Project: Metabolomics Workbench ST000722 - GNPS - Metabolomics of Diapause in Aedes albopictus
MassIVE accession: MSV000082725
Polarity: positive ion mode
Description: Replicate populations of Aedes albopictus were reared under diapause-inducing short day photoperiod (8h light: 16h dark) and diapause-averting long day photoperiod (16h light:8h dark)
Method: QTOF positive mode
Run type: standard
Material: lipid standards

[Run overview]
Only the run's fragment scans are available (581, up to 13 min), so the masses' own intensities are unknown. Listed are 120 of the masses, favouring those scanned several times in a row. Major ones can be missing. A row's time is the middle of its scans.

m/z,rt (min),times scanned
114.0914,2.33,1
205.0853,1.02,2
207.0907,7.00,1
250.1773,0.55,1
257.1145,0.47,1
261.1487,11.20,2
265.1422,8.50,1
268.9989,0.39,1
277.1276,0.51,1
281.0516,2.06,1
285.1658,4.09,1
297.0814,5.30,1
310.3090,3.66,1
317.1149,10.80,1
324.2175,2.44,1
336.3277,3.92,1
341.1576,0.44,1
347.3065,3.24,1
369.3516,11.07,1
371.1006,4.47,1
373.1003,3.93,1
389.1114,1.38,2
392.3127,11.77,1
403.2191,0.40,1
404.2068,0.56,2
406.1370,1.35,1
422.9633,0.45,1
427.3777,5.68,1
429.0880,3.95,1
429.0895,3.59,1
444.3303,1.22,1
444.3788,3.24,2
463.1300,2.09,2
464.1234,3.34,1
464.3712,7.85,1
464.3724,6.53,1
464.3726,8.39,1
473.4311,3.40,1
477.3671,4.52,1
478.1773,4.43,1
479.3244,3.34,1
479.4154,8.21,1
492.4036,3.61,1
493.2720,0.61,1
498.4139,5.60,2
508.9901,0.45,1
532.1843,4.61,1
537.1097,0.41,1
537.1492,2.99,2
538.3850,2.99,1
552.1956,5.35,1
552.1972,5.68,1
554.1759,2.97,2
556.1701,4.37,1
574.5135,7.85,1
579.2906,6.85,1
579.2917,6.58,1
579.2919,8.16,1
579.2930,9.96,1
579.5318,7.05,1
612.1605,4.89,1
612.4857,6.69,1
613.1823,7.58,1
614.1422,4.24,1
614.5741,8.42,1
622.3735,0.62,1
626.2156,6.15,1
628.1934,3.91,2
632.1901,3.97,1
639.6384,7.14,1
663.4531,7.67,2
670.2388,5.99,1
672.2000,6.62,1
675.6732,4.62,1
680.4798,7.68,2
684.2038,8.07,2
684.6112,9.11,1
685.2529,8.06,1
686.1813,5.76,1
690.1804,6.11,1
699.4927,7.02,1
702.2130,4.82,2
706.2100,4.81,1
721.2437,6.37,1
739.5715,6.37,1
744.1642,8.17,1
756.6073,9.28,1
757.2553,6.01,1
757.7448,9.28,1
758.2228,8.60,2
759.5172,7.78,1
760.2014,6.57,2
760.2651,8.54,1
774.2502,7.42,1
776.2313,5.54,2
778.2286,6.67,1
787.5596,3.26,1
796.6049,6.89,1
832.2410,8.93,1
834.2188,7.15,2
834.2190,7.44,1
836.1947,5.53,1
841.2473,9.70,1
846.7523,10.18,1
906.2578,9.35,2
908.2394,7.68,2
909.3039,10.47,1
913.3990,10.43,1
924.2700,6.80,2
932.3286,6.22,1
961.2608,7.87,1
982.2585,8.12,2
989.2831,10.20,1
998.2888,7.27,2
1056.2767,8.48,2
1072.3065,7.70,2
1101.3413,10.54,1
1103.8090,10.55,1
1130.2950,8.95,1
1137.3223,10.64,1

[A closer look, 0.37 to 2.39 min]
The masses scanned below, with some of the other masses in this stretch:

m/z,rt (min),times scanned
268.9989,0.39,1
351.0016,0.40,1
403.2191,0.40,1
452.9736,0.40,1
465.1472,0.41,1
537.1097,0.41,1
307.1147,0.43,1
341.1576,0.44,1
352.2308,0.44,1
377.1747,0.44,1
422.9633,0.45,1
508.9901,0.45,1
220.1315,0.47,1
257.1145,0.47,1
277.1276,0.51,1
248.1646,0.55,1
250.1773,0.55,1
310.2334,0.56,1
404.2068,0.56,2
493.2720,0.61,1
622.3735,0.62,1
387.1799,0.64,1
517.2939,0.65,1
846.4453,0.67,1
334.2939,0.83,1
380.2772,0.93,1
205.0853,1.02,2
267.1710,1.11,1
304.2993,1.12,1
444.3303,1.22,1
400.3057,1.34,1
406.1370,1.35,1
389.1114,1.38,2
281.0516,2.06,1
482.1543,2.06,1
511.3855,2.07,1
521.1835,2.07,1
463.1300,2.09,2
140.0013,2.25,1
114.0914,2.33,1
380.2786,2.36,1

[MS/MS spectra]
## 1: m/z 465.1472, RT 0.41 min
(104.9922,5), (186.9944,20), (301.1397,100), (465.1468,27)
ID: Tentative formulas, best first: C16H30KN2O11+ 0.10.

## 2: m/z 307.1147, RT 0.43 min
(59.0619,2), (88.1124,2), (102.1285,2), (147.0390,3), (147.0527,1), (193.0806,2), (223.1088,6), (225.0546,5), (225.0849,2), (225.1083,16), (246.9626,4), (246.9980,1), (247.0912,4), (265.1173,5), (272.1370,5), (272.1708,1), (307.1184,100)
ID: Low-mass fragments fit 102.1285 C6H16N+, 88.1124 C5H14N+, 59.0619 C2H7N2+.

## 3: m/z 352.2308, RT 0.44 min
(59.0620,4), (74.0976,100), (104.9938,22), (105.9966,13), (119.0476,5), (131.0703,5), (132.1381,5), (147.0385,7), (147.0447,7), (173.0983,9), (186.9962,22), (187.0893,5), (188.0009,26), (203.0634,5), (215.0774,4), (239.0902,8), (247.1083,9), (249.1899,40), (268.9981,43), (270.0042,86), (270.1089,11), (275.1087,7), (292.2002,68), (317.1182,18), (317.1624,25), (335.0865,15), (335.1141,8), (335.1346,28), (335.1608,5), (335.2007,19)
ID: Low-mass fragments fit 132.1381 C7H18NO+, 74.0976 C4H12N+.

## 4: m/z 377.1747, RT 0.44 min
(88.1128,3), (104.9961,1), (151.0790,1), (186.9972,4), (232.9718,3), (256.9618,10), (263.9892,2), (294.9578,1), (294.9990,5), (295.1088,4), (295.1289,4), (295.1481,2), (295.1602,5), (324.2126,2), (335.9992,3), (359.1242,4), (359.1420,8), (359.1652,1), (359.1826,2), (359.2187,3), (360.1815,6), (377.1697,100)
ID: Precursor loses H2O to 359.1652. Low-mass fragments fit 88.1128 C5H14N+.

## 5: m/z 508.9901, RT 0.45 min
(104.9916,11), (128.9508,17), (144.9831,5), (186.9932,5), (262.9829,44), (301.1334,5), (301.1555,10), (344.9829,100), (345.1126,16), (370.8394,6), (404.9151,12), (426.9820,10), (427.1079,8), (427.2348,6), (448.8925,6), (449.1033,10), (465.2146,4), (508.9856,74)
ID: Likely inorganic or metal-containing ion. Estimated probability 0.80.

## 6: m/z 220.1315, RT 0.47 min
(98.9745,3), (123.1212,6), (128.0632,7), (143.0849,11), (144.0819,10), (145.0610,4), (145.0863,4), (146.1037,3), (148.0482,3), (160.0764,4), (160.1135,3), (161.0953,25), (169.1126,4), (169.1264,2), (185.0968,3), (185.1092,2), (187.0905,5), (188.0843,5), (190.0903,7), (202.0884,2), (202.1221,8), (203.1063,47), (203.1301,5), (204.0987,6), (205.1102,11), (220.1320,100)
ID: Ion formula probably C13H18NO2+. Estimated probability 0.80.
Fragment ions: 143.0849: C11H11+ (loss of C2H7NO2); 144.0819: C10H10N+ (loss of C3H8O2); 160.0764: C10H10NO+ (loss of C3H8O); 160.1135: C11H14N+ (loss of C2H4O2); 161.0953: C11H13O+ (loss of C2H5NO); 185.0968: C13H13O+ (loss of H2O + NH3); 202.1221: C13H16NO+ (loss of H2O); 203.1063: C13H15O2+ (loss of NH3); 220.1320: C13H18NO2+ precursor

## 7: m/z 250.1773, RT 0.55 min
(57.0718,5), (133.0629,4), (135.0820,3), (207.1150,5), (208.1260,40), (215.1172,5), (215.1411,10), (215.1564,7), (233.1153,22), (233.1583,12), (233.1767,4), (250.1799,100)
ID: The ion is C13H25NNaO2+. This ion alone may not settle the call.

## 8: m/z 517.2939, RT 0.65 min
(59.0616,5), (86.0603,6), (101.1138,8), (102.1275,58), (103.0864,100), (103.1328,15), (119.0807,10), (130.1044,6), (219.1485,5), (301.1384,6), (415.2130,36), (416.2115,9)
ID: Low-mass fragments fit 103.0864 C4H11N2O+, 102.1275 C6H16N+, 86.0603 C4H8NO+.

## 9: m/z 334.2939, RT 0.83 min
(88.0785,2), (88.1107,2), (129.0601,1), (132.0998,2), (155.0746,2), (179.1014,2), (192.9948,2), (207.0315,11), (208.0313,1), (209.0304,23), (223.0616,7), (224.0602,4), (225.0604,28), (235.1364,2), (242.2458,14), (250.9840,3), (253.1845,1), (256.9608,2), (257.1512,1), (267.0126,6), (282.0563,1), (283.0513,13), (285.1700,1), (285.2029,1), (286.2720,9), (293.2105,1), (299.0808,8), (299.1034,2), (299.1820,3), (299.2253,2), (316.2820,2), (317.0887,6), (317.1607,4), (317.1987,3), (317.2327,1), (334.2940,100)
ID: Ion formula probably C18H40NO4+. This ion alone may not settle the call.

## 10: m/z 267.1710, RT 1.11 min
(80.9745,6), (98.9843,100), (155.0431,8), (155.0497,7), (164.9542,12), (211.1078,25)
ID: Precursor loses C4H8 to 211.1078. Tentative formulas, best first: C12H28O4P+ 0.26. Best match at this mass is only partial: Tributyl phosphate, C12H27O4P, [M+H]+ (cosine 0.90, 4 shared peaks).

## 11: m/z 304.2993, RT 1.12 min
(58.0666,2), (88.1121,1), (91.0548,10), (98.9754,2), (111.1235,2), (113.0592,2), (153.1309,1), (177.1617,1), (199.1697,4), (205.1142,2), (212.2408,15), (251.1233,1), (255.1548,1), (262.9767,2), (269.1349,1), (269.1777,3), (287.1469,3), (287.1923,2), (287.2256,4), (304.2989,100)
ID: The ion is C21H38N+.

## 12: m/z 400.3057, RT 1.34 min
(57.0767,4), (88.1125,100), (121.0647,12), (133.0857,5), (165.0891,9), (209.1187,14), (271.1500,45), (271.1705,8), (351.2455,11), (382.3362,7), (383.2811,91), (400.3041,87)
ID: Ion formula probably C22H42NO5+. Estimated probability 0.79.
Fragment ions: 121.0647: C8H9O+; 209.1187: C12H17O3+; 383.2811: C22H39O5+ (loss of NH3); 400.3041: C22H42NO5+ precursor

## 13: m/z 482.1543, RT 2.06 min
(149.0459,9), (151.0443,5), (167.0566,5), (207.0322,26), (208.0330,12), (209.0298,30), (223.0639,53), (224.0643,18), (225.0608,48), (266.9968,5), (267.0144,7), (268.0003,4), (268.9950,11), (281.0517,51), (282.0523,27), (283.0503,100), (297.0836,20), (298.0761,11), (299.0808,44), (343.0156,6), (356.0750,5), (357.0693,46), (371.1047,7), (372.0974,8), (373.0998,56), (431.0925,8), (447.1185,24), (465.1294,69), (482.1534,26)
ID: Precursor loses NH3 to 465.1294, H2O + NH3 to 447.1185.

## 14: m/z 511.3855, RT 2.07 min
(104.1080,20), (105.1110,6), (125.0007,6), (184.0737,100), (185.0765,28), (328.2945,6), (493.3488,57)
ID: C25H56N2O6P+; most likely C25H52NO6P as [M+NH4]+. No structure assigned. Estimated probability 0.75. Likely class: Glycerophospholipids.
Fragment ions: 104.1080: C5H14NO+; 125.0007: C2H6O4P+

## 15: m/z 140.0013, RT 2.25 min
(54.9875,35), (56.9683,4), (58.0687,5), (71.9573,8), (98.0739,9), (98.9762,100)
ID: Likely inorganic or metal-containing ion. Estimated probability 0.80.

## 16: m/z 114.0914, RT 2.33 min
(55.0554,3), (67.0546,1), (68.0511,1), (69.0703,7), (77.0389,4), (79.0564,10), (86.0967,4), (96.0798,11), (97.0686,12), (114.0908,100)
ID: Level 2: Caprolactam | C6H11NO | [M+H]+ | O=C1CCCCCN1 Could also be Cyclohexanone oxime (ON=C1CCCCC1). Belongs to Organoheterocyclic compounds > Lactams.
Fragment ions: 67.0546: C5H7+ (loss of CH5NO); 69.0703: C5H9+ (loss of CH3NO); 86.0967: C5H12N+ (loss of CO); 96.0798: C6H10N+ (loss of H2O); 114.0908: C6H12NO+ precursor

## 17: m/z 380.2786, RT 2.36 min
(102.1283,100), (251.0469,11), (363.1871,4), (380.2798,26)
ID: Low-mass fragments fit 102.1283 C6H16N+. Tentative formulas, best first: C22H38NO4+ 0.51. The first would be C22H37NO4 as [M+H]+.

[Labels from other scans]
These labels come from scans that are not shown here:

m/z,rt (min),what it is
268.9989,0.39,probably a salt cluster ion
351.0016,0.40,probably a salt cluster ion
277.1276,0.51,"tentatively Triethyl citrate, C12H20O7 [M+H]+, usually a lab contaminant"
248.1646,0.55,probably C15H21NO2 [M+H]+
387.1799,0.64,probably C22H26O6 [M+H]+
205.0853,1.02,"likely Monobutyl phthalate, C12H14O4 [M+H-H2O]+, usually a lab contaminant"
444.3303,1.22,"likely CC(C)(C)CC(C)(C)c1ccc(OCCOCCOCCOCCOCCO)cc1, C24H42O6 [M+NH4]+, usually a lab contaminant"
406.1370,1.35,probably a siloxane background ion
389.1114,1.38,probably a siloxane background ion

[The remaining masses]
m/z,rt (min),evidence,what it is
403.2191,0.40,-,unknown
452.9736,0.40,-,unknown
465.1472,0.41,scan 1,unknown
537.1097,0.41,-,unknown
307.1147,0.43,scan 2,unknown
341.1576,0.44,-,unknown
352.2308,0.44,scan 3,unknown
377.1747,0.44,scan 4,unknown
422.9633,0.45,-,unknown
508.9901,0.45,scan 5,probably an inorganic or metal-containing ion
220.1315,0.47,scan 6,tentatively C13H18NO2+
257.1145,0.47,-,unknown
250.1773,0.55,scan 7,probably C13H25NNaO2+
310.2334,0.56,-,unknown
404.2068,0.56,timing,probably [M+NH4]+ of the molecule that gives 387.1799 (C22H26O6)
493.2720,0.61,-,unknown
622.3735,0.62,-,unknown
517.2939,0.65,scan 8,unknown
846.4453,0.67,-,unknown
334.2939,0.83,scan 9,tentatively C18H40NO4+
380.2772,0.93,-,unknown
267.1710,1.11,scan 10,unknown
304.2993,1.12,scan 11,probably C21H38N+
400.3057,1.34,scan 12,tentatively C22H42NO5+
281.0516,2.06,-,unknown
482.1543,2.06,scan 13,unknown
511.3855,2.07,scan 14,probably C25H52NO6P [M+NH4]+
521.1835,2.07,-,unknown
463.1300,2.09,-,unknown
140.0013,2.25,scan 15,probably an inorganic or metal-containing ion
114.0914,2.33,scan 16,"putatively Caprolactam or an isomer, C6H11NO [M+H]+, usually a lab contaminant"
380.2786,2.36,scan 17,unknown

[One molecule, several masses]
- At 0.64 min, 2 masses probably come from one molecule, C22H26O6: 387.1799 [M+H]+ and 404.2068 [M+NH4]+.